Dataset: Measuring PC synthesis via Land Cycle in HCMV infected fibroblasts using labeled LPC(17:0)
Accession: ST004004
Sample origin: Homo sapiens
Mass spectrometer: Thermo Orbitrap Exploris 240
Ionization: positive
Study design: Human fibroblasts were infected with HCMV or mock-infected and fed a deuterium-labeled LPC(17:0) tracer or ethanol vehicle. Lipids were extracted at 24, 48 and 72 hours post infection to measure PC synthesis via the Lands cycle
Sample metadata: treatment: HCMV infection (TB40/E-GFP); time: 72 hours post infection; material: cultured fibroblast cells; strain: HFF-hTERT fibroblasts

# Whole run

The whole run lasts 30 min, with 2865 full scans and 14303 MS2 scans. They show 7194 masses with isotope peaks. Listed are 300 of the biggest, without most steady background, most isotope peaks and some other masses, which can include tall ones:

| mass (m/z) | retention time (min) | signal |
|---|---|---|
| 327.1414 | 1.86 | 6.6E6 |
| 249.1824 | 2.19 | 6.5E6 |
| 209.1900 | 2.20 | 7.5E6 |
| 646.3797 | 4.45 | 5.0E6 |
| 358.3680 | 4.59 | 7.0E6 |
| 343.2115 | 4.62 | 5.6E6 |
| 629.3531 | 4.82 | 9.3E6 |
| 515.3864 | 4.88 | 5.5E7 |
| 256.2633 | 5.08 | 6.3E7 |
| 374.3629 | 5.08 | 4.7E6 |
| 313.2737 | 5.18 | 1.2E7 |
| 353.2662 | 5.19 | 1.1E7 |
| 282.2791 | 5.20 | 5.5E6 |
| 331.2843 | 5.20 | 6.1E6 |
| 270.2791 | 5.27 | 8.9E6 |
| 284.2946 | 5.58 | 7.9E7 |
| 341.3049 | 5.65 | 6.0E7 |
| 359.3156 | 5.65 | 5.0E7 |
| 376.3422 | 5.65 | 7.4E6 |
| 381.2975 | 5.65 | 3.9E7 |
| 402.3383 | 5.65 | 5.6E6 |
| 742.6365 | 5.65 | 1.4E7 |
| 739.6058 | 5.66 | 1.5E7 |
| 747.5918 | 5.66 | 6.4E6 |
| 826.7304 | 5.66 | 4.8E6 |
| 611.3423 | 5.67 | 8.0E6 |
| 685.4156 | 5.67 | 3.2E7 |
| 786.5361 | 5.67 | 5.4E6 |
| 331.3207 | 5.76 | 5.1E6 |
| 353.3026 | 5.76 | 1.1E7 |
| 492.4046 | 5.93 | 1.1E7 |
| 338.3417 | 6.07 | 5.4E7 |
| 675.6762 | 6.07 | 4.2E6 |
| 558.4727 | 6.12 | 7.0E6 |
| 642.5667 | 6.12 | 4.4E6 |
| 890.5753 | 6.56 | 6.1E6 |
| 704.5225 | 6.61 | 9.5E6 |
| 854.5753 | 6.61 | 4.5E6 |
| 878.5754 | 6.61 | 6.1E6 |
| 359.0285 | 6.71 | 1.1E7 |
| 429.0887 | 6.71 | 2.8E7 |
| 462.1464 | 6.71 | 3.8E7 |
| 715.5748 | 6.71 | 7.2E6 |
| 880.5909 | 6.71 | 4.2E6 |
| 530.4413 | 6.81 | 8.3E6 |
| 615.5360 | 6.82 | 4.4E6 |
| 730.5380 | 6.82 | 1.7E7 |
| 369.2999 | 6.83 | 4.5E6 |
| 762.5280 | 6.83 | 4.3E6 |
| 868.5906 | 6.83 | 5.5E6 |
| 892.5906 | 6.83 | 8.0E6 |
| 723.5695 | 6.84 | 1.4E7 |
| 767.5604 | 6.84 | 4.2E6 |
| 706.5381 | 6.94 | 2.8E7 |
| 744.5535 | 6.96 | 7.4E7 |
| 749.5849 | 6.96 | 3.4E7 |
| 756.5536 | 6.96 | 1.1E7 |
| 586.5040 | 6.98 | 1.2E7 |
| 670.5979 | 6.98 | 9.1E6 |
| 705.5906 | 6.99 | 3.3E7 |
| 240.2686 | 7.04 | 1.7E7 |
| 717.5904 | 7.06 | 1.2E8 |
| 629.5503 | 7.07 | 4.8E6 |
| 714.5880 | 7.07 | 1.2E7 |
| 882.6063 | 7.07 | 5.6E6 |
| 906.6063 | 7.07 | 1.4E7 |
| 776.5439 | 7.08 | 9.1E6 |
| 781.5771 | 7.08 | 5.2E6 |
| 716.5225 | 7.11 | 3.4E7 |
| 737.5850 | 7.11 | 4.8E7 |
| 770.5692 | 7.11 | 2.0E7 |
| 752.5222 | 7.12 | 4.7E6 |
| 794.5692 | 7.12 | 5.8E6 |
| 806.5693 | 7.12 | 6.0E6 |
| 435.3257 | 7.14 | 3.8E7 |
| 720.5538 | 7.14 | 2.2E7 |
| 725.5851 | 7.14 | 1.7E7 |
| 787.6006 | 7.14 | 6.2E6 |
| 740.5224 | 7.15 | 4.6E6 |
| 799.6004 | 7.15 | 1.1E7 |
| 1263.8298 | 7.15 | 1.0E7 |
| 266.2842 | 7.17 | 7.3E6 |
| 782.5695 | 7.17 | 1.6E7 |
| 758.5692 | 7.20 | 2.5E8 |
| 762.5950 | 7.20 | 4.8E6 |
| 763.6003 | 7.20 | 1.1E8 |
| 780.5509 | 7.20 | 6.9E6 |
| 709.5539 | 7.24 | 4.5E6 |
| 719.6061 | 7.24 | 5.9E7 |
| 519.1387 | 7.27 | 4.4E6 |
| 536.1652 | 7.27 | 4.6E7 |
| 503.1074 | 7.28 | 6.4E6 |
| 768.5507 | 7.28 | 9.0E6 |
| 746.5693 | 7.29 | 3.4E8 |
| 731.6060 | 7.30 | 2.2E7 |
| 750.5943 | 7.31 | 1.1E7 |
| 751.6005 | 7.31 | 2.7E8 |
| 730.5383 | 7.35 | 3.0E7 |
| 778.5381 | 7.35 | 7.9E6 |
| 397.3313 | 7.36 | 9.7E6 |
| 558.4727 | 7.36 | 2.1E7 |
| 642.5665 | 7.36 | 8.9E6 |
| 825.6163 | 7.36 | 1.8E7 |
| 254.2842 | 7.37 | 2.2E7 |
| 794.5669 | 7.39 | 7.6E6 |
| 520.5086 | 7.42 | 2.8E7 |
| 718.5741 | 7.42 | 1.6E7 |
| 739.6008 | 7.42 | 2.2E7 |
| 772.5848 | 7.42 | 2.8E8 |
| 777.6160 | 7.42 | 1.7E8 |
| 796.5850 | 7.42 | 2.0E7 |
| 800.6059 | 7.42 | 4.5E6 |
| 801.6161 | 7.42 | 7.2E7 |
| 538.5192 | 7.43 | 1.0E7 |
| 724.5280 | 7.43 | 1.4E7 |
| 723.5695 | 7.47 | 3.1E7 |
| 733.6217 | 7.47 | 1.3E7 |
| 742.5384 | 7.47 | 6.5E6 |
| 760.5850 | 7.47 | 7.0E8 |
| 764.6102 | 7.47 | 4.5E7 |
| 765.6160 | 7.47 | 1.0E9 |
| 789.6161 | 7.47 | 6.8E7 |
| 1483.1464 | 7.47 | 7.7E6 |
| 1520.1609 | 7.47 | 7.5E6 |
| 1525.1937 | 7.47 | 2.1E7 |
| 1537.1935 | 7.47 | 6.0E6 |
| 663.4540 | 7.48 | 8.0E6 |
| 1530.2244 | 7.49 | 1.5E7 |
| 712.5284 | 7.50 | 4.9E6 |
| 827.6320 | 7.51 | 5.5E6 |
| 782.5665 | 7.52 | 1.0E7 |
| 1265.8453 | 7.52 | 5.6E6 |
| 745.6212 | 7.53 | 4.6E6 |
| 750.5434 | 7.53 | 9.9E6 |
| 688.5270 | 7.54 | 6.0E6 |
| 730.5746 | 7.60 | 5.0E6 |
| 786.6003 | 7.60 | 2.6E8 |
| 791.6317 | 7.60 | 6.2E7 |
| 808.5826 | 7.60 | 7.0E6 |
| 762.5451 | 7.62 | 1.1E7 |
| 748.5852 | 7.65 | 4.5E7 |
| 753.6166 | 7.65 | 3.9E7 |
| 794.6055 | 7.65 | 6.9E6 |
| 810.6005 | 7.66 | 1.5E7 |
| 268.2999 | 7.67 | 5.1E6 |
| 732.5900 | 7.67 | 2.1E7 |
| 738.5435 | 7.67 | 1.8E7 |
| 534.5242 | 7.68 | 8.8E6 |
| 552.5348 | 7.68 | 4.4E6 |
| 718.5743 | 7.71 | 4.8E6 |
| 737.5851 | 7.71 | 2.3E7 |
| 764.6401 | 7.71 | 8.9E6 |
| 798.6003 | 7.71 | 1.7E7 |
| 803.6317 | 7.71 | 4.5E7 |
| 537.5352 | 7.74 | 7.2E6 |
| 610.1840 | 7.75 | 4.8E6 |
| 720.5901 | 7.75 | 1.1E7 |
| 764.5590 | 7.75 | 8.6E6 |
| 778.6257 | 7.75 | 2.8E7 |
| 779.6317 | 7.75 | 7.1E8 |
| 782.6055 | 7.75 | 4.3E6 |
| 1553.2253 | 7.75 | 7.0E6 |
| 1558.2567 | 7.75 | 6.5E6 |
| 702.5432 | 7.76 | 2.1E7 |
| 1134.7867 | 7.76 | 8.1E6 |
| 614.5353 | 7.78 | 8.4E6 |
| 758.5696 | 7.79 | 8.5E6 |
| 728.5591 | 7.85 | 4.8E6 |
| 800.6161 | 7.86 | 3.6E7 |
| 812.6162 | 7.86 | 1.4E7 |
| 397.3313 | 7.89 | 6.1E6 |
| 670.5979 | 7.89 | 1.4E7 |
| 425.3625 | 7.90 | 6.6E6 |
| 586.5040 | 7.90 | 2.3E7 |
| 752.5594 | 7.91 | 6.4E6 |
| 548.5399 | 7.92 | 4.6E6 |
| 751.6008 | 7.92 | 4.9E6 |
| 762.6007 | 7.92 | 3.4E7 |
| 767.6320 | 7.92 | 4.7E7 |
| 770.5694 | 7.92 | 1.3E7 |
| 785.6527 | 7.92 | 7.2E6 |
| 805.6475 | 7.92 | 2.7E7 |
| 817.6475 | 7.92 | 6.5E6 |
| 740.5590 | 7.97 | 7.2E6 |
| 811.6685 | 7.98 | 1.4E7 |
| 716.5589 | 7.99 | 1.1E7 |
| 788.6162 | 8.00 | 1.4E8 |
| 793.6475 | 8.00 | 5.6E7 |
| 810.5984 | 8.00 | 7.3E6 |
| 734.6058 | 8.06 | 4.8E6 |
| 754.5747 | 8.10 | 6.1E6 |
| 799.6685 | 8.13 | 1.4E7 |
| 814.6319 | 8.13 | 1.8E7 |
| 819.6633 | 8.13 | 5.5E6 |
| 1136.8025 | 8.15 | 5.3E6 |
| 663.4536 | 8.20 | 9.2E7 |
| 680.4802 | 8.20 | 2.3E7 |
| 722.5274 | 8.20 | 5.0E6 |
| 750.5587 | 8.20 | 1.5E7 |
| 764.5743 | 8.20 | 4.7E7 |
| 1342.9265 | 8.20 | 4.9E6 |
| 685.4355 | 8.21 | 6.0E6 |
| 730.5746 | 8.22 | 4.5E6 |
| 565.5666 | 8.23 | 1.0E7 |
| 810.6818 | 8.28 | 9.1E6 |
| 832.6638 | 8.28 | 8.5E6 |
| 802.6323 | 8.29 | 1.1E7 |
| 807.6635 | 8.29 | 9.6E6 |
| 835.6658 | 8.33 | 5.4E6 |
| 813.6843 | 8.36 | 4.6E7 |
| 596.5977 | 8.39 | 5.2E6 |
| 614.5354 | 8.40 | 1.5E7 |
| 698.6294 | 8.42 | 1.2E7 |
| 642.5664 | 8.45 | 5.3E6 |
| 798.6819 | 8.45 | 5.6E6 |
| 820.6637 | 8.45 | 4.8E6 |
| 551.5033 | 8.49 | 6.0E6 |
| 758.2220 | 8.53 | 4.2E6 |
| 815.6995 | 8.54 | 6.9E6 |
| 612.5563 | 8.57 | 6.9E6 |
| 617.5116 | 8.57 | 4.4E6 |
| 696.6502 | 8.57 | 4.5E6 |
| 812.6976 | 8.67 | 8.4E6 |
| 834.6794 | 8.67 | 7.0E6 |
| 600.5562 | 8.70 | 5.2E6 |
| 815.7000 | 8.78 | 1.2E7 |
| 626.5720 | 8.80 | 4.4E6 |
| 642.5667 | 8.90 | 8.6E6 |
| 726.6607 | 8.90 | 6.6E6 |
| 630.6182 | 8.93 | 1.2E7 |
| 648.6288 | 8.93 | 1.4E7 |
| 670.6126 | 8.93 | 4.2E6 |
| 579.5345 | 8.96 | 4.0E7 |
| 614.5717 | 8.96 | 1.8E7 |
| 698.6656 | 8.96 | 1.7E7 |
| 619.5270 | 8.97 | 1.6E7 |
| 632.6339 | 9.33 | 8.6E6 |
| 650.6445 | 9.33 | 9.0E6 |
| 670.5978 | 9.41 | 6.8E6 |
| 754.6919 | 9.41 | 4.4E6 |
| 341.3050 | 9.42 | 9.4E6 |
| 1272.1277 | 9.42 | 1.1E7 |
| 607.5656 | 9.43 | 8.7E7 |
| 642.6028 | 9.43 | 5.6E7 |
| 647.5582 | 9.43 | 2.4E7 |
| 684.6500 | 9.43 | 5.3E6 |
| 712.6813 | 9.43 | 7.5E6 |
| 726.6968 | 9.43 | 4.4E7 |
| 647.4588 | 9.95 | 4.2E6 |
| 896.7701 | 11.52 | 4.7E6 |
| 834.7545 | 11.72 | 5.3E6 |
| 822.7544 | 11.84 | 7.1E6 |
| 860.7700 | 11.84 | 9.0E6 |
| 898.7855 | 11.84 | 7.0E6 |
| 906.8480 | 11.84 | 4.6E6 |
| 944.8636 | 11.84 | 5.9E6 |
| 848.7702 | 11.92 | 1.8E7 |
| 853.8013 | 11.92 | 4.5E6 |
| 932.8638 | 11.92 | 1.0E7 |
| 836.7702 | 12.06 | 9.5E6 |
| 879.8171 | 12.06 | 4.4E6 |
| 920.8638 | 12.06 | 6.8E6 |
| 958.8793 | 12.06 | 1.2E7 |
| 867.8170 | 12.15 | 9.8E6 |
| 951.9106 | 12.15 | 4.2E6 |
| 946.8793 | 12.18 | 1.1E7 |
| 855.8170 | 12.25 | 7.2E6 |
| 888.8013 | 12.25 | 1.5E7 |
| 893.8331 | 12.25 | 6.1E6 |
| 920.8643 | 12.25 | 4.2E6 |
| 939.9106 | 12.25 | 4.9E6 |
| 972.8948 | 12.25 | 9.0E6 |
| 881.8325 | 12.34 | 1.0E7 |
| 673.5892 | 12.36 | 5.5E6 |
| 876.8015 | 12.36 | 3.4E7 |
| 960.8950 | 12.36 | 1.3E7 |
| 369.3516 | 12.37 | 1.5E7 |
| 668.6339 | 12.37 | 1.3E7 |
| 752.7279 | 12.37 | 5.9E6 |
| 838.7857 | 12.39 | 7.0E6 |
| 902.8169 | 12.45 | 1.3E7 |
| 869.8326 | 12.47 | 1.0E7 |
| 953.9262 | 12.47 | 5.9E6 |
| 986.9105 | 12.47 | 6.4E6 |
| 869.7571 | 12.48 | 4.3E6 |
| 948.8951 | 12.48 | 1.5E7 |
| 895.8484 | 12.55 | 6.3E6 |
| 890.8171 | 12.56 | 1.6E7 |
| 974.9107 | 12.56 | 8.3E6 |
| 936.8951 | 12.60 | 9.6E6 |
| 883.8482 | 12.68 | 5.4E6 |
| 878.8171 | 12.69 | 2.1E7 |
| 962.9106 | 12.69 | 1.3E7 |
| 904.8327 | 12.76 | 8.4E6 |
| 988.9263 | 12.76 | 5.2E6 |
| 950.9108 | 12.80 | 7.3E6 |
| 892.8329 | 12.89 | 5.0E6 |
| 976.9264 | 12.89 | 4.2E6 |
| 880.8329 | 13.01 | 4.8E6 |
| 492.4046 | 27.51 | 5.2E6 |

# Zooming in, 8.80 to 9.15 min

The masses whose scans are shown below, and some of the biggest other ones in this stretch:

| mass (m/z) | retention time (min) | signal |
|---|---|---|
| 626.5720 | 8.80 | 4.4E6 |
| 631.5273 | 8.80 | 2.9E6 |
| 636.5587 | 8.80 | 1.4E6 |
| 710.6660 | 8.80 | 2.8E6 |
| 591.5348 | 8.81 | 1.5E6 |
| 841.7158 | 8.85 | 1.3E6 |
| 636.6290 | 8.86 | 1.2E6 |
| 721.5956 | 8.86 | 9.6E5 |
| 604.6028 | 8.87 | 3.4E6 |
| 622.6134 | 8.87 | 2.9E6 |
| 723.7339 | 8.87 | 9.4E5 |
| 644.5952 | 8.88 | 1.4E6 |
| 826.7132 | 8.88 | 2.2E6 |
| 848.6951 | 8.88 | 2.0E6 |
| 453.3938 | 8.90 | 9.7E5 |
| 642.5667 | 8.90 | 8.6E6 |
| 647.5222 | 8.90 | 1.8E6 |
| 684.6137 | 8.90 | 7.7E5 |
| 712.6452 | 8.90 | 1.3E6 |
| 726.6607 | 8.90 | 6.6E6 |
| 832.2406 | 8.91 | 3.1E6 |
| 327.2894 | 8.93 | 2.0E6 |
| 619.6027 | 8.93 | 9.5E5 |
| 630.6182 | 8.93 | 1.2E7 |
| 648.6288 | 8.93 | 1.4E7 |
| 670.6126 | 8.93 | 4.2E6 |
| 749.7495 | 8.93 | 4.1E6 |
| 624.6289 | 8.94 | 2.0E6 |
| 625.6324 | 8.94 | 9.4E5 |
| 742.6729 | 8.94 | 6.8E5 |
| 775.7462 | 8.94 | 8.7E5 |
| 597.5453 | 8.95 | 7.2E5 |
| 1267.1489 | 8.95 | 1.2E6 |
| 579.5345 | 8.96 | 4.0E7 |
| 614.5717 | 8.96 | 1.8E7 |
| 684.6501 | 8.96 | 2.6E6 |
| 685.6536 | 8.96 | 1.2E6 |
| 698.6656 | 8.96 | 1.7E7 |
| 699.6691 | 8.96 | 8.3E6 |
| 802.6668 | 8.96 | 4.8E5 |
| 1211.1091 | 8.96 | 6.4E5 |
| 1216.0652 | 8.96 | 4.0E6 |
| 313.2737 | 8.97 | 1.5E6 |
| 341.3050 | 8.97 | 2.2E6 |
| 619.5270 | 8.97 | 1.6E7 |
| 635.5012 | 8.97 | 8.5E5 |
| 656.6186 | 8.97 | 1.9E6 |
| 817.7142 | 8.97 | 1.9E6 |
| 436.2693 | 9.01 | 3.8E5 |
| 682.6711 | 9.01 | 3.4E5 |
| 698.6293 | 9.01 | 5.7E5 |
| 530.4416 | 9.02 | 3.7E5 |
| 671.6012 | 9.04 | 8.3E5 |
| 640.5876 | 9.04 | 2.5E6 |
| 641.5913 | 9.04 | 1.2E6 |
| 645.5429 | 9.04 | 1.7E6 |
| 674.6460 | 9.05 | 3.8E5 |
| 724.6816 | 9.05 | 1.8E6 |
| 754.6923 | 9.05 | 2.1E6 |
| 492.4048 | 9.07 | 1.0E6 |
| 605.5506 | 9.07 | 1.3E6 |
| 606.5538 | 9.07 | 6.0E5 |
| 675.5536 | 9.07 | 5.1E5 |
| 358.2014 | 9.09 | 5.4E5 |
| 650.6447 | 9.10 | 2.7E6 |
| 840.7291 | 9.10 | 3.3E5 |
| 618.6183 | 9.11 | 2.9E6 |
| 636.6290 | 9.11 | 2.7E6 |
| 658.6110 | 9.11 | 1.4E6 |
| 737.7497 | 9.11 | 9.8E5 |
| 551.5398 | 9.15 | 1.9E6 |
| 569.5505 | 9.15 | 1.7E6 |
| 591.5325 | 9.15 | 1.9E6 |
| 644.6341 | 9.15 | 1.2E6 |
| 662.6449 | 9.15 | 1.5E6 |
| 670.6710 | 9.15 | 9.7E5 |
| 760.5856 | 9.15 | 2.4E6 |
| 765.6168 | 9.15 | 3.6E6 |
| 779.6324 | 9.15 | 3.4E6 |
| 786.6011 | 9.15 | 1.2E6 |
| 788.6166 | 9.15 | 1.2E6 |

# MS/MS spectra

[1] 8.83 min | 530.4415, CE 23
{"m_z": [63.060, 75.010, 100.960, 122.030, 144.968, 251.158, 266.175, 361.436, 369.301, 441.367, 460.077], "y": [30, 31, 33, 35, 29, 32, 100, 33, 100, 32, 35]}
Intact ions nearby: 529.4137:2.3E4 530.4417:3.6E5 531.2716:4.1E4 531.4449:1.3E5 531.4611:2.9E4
Ion formula C30H60NO6+; adduct and structure open. A better scan would help confirm this.

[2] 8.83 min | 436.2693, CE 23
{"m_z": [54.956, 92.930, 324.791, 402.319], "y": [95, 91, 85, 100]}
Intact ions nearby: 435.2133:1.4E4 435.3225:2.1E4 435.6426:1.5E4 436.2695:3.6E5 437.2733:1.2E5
Tentative composition C24H38NO6+. Much of the strong signal is not assigned to this ion.

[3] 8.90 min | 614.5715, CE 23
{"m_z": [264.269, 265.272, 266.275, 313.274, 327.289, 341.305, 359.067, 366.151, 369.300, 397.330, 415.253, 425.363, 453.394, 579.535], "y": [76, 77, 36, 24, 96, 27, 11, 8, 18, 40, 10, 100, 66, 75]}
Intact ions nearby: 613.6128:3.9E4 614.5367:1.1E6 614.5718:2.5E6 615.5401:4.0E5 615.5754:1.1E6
Ion formula C37H76NO5+; adduct and structure open. Much of the strong signal is not assigned to this ion.

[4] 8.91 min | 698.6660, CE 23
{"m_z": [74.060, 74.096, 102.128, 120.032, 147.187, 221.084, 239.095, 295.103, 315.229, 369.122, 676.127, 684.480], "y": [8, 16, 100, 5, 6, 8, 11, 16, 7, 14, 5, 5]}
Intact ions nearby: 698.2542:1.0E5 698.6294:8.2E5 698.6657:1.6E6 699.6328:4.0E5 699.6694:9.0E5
Tentatively the lipid Cer 43:0;O4 (C43H87NO5, [M+H]+). A better scan would help confirm this.
Peak assignments:
- 74.060 C3H8NO+
- 74.096 C4H12N+
- 102.128 C6H16N+

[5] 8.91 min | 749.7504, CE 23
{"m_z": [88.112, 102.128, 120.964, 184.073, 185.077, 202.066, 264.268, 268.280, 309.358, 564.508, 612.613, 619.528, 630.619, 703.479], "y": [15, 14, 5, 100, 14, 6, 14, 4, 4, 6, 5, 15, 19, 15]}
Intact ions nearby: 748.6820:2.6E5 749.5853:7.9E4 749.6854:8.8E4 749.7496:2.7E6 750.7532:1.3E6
Formula: undetermined. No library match.

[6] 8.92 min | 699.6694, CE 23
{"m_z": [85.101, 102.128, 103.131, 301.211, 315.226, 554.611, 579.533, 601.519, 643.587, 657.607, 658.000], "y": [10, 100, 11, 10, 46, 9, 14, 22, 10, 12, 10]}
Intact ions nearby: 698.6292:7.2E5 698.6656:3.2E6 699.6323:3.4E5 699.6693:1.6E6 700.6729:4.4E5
Ion formula C43H88NO5+; adduct and structure open. What was isolated is the M+1 isotope of that ion.

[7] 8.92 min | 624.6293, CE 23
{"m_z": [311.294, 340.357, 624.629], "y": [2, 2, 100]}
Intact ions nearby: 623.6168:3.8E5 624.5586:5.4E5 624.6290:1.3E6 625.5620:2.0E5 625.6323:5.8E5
Tentative composition C40H82NO3+. Likely class: Fatty Acyls.
Structure candidates for C40H81NO3 [M+H]+, most likely first:
- 2-[2-hydroxyethyl(octadecyl)amino]ethyl octadecanoate, CCCCCCCCCCCCCCCCCCN(CCO)CCOC(=O)CCCCCCCCCCCCCCCCC (0.26)
- something else (0.74)
Peak assignments:
- 311.294 C20H39O2+
- 340.357 C22H46NO+
- 624.629 C40H82NO3+ precursor

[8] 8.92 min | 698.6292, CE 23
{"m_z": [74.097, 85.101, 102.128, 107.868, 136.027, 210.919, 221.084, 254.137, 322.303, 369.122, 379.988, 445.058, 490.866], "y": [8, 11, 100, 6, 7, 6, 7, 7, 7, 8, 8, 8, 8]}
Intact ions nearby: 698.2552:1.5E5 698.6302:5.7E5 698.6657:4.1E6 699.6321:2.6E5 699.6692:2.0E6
Tentative composition C42H84NO6+. A better scan would help confirm this. The spectrum may be mixed.
Peak assignments:
- 74.097 C4H12N+
- 85.101 C6H13+
- 102.128 C6H16N+

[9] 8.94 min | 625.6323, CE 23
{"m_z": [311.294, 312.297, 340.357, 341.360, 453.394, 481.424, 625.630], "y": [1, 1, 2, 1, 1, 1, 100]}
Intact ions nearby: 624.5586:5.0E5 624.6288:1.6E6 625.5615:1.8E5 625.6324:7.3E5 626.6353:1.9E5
Ion formula C40H82NO3+; adduct and structure open. What was isolated is the M+1 isotope of that ion.

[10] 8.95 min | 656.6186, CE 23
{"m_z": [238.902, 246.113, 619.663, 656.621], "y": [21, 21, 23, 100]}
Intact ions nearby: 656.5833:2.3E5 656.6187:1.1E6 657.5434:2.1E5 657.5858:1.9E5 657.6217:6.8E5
Tentative composition C40H82NO5+. A better scan would help confirm this.

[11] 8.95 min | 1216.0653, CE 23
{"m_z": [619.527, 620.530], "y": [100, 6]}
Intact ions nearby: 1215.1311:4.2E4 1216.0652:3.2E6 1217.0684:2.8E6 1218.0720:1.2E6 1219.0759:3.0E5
Comes out with scan 3, and together they fit one molecule, C37H72O5, as [M+NH4]+ there and [2M+Na]+ here. The ion is then C74H144NaO10+.

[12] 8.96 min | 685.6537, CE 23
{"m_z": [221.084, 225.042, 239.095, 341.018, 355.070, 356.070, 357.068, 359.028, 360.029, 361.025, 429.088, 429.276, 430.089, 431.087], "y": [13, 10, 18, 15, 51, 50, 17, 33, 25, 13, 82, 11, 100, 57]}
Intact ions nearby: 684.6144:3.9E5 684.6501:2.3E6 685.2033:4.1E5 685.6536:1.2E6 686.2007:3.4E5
Likely siloxane background ion.

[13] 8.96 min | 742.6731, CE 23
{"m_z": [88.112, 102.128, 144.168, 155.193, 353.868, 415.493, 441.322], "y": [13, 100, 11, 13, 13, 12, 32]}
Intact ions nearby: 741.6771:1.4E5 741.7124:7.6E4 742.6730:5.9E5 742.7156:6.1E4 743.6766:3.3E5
Formula: undetermined. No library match.

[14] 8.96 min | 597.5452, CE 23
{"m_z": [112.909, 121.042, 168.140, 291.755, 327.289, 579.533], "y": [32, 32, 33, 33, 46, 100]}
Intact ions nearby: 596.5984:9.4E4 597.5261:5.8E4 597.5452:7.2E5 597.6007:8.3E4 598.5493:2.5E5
Tentative composition C37H73O5+.
Peak assignments:
- 327.289 C20H39O3+
- 579.533 C37H71O4+ (loss of H2O)

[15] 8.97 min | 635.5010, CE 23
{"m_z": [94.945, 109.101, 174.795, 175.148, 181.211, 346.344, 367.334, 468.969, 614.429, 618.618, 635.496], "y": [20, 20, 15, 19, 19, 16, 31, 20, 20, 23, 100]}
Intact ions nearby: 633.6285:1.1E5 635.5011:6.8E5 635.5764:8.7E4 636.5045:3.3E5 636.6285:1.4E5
Comes out with scan 3, and the two masses fit one molecule, C37H72O5, as [M+NH4]+ there and [M+K]+ here. The ion is then C37H72KO5+.

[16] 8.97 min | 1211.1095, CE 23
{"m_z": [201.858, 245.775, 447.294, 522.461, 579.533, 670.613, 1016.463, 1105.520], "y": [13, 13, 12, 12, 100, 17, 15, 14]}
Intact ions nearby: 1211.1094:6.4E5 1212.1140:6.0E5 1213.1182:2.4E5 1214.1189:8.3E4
Comes out with scan 14, and the two masses fit one molecule, C37H72O5, as [M+H]+ there and [2M+NH4]+ here. The ion is then C74H148NO10+.

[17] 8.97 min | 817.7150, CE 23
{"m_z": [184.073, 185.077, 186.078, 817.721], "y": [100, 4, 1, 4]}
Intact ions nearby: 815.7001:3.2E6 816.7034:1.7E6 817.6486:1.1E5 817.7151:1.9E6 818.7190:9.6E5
Ion C47H98N2O6P+, likely [M+H]+ of C47H97N2O6P; structure open. Likely class: Sphingolipids.
Peak assignments:
- 184.073 C5H15NO4P+
- 817.721 C47H98N2O6P+ precursor

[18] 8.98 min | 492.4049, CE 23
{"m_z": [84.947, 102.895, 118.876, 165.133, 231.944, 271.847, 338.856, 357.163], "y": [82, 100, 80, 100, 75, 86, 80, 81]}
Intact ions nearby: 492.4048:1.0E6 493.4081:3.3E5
Tentative composition C30H54NO4+. A better scan would help confirm this. Much of the strong signal is not assigned to this ion.

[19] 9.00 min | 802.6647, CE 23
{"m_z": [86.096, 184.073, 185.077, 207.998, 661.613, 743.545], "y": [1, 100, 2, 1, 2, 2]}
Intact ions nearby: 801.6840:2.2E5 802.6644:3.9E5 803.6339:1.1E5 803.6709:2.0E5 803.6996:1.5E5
Probably PC O-38:1, C46H92NO7P, as [M+H]+.
Peak assignments:
- 184.073 C5H15NO4P+

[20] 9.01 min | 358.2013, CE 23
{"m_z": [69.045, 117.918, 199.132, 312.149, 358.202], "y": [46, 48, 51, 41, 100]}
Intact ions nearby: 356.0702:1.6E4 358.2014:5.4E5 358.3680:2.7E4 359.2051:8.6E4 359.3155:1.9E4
Tentative composition C21H28NO4+. A better scan would help confirm this.

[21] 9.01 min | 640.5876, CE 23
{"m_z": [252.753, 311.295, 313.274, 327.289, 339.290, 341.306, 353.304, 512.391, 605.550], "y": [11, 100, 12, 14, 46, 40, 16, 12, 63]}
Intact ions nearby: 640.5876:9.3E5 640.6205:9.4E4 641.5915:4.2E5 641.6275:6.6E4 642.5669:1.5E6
Lipid: DG 36:1 (C39H74O5, [M+NH4]+).
Peak assignments:
- 311.295 C20H39O2+
- 313.274 C19H37O3+
- 327.289 C20H39O3+
- 339.290 C21H39O3+
- 341.306 C21H41O3+
- 353.304 C22H41O3+
- 605.550 C39H73O4+ (loss of H2O + NH3)

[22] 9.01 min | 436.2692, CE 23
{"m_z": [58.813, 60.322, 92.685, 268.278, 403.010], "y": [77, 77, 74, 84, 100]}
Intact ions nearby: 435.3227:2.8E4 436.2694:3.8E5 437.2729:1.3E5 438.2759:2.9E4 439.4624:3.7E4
Tentative composition C24H38NO6+. A better scan would help confirm this. Much of the strong signal is not assigned to this ion.

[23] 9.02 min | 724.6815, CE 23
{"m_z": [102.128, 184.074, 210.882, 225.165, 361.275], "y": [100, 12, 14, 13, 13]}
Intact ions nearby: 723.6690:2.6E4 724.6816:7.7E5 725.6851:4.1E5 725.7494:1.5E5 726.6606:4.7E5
Tentative composition C45H90NO5+.
Peak assignments:
- 102.128 C6H16N+
- 361.275 C23H37O3+

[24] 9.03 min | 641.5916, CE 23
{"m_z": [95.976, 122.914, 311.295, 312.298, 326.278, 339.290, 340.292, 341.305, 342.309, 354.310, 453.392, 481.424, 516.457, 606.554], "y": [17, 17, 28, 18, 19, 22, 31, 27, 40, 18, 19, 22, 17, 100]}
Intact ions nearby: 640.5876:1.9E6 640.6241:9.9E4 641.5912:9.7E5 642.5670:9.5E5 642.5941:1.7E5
Ion formula C39H78NO5+; adduct and structure open. What was isolated is the M+1 isotope of that ion.

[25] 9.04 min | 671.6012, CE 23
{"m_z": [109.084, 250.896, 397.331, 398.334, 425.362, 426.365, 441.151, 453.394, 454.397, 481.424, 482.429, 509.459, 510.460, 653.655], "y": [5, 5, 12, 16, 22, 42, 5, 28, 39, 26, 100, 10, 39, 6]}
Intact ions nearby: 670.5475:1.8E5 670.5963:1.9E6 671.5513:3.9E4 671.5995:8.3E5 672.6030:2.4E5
Ion formula C40H80NO6+; adduct and structure open. What was isolated is the M+1 isotope of that ion.

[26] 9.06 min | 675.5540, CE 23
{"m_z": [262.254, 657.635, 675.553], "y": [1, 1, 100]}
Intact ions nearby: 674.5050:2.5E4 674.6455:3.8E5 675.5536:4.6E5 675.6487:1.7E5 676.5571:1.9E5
Ion formula C40H76NaO6+; adduct and structure open. This ion alone may not settle the call.

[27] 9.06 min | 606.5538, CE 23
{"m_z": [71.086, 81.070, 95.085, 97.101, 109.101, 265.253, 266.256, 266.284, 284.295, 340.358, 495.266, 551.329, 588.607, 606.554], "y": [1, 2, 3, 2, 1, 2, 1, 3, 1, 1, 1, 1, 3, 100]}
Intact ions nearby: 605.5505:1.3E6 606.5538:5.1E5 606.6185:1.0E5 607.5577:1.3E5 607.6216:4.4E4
Ion formula C39H73O4+; adduct and structure open. Likely class: Glycerolipids. What was isolated is the M+1 isotope of that ion.

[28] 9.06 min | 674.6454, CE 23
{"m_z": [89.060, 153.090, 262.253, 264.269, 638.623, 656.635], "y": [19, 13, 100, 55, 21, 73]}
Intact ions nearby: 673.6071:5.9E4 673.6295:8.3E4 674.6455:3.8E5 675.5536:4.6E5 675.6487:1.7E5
Tentatively the lipid Cer 44:3;O2 (C44H83NO3, [M+H]+).
Peak assignments:
- 262.253 C18H32N+
- 264.269 C18H34N+
- 638.623 C44H80NO+ (loss of 2 H2O)
- 656.635 C44H82NO2+ (loss of H2O)

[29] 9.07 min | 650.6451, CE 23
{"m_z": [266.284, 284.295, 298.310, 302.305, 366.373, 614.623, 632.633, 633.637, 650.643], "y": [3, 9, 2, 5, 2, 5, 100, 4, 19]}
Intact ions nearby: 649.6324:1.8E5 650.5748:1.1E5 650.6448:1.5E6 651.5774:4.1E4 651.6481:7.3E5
Ion formula C42H84NO3+; adduct and structure open. Likely class: Sphingolipids.
Peak assignments:
- 284.295 C18H38NO+
- 302.305 C18H40NO2+
- 614.623 C42H80NO+ (loss of 2 H2O)
- 632.633 C42H82NO2+ (loss of H2O)
- 650.643 C42H84NO3+ precursor

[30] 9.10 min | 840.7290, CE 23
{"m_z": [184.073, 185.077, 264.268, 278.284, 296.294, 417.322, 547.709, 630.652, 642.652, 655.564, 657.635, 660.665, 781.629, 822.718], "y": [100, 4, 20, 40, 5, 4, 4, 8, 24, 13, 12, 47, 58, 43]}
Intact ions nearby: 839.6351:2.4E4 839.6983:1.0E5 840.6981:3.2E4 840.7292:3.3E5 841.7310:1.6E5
Precursor loses H2O to 822.718, C6H12O6 to 660.665. Formula: undetermined. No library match.

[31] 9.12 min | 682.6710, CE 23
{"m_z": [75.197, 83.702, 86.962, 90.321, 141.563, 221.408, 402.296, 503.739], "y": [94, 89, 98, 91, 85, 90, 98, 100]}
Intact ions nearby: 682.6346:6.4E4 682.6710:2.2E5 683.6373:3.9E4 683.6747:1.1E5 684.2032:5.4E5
Ion formula C43H88NO4+; adduct and structure open. A better scan would help confirm this. Much of the strong signal is not assigned to this ion.

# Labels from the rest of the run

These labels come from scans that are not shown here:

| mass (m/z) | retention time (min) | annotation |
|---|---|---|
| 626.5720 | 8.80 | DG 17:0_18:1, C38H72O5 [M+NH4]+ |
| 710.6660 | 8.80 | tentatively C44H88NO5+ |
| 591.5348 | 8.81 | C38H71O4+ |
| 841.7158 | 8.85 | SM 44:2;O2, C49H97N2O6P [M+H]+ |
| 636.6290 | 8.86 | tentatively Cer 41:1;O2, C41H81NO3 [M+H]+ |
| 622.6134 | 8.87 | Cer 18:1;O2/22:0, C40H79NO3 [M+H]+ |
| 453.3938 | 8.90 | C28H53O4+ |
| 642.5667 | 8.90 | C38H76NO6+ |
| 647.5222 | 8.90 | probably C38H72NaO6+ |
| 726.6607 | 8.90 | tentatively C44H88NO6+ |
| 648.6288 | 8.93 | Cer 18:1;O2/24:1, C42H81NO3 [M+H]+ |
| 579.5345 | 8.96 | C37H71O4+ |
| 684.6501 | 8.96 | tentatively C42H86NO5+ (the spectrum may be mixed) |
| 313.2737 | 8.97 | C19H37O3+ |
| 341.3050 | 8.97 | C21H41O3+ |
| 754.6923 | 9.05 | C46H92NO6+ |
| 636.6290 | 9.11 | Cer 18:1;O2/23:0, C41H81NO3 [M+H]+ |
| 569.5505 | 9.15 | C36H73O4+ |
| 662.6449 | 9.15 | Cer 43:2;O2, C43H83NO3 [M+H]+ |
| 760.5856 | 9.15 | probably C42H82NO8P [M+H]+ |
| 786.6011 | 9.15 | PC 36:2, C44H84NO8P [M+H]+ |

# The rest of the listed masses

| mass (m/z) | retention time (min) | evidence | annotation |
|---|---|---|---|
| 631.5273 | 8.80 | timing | probably [M+Na]+ of the molecule that gives 626.5720 (DG 17:0_18:1) |
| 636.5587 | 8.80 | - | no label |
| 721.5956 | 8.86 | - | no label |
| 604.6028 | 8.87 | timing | probably [M+H-H2O]+ of the molecule that gives 622.6134 (Cer 18:1;O2/22:0) |
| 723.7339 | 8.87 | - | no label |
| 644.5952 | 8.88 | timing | probably [M+Na]+ of the molecule that gives 622.6134 (Cer 18:1;O2/22:0) |
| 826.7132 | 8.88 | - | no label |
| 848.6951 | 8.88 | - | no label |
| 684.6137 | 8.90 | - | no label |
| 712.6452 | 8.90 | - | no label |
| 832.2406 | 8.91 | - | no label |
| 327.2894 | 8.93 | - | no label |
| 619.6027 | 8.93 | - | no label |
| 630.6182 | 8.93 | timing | probably [M+H-H2O]+ of the molecule that gives 648.6288 (Cer 18:1;O2/24:1) |
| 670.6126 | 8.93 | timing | probably [M+Na]+ of the molecule that gives 648.6288 (Cer 18:1;O2/24:1) |
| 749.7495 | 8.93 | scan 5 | no label |
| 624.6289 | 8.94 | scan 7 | tentatively C40H82NO3+ |
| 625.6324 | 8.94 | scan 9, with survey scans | probably an isotope peak of 624.6289 |
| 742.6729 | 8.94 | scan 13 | no label |
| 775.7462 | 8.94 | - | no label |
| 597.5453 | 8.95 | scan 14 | tentatively C37H73O5+, which with 1211.1091 fits [M+H]+ of C37H72O5 |
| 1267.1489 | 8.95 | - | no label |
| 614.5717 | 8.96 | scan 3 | probably C37H76NO5+ (the spectrum may be mixed), which with 619.5270, 635.5012 and 1216.0652 fits [M+NH4]+ of C37H72O5 |
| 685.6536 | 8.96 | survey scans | probably an isotope peak of 684.6501 |
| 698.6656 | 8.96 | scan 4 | tentatively Cer 43:0;O4, C43H87NO5 [M+H]+ |
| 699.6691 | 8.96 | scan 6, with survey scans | probably an isotope peak of 698.6656 |
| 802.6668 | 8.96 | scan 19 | likely PC O-38:1, C46H92NO7P [M+H]+ |
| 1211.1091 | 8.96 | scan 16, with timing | probably [2M+NH4]+ of the molecule that gives 597.5453 (tentatively C37H72O5) |
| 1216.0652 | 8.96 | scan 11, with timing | probably [2M+Na]+ of the molecule that gives 614.5717 (C37H72O5) |
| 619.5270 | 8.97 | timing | probably [M+Na]+ of the molecule that gives 614.5717 (C37H72O5) |
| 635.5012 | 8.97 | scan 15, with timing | probably [M+K]+ of the molecule that gives 614.5717 (C37H72O5) |
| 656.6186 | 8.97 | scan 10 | tentatively C40H82NO5+ |
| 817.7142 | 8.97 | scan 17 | probably C47H97N2O6P [M+H]+ |
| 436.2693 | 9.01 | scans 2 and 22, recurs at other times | tentatively C24H38NO6+ (the spectrum may be mixed) (perhaps background, or a peak's tail) |
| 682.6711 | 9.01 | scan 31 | probably C43H88NO4+ (the spectrum may be mixed) |
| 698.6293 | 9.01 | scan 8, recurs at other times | tentatively C42H84NO6+ (the spectrum may be mixed) (perhaps background, or a peak's tail) |
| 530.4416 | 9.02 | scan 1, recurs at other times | probably C30H60NO6+ (perhaps background, or a peak's tail) |
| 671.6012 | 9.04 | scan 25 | perhaps an isotope peak of C40H80NO6+ |
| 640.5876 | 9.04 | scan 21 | DG 36:1, C39H74O5 [M+NH4]+ |
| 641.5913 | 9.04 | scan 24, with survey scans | probably an isotope peak of 640.5876 |
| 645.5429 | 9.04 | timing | probably [M+Na]+ of the molecule that gives 640.5876 (DG 36:1) |
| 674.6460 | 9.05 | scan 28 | tentatively Cer 44:3;O2, C44H83NO3 [M+H]+ |
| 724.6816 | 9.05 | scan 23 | tentatively C45H90NO5+ |
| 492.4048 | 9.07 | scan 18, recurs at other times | tentatively C30H54NO4+ (the spectrum may be mixed) (perhaps background, or a peak's tail) |
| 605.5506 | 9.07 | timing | probably [M+H-H2O]+ of the molecule that gives 640.5876 (DG 36:1) |
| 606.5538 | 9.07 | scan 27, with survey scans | probably an isotope peak of 605.5506 |
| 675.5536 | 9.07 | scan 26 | probably C40H76NaO6+ |
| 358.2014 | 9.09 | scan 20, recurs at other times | tentatively C21H28NO4+ (perhaps background, or a peak's tail) |
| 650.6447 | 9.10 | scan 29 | C42H84NO3+ |
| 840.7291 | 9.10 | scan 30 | no label |
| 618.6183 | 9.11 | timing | probably [M+H-H2O]+ of the molecule that gives 636.6290 (Cer 18:1;O2/23:0) |
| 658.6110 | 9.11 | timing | probably [M+Na]+ of the molecule that gives 636.6290 (Cer 18:1;O2/23:0) |
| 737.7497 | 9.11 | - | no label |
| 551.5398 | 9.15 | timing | probably [M+H-H2O]+ of the molecule that gives 569.5505 (C36H72O4) |
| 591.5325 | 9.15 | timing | probably [M+Na]+ of the molecule that gives 569.5505 (C36H72O4) |
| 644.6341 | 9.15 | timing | probably [M+H-H2O]+ of the molecule that gives 662.6449 (Cer 43:2;O2) |
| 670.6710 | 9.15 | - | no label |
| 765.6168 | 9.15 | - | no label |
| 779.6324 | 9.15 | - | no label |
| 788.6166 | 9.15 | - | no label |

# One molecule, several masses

- At 8.80 min, 2 masses probably come from one molecule, DG 17:0_18:1 (C38H72O5): 626.5720 [M+NH4]+ and 631.5273 [M+Na]+.
- At 8.87 min, 3 masses probably come from one molecule, Cer 18:1;O2/22:0 (C40H79NO3): 622.6134 [M+H]+, 644.5952 [M+Na]+ and 604.6028 [M+H-H2O]+.
- At 8.93 min, 3 masses probably come from one molecule, Cer 18:1;O2/24:1 (C42H81NO3): 648.6288 [M+H]+, 670.6126 [M+Na]+ and 630.6182 [M+H-H2O]+.
- At 8.95 min, 2 masses probably come from one molecule, C37H72O5: 597.5453 [M+H]+ and 1211.1091 [2M+NH4]+.
- At 8.96 min, 4 masses probably come from one molecule, C37H72O5: 614.5717 [M+NH4]+, 619.5270 [M+Na]+, 635.5012 [M+K]+ and 1216.0652 [2M+Na]+.
- At 9.04 min, 3 masses probably come from one molecule, DG 36:1 (C39H74O5): 640.5876 [M+NH4]+, 645.5429 [M+Na]+ and 605.5506 [M+H-H2O]+.
- At 9.11 min, 3 masses probably come from one molecule, Cer 18:1;O2/23:0 (C41H81NO3): 636.6290 [M+H]+, 658.6110 [M+Na]+ and 618.6183 [M+H-H2O]+.
- At 9.15 min, 2 masses probably come from one molecule, Cer 43:2;O2 (C43H83NO3): 662.6449 [M+H]+ and 644.6341 [M+H-H2O]+.
- At 9.15 min, 3 masses probably come from one molecule, C36H72O4: 569.5505 [M+H]+, 591.5325 [M+Na]+ and 551.5398 [M+H-H2O]+.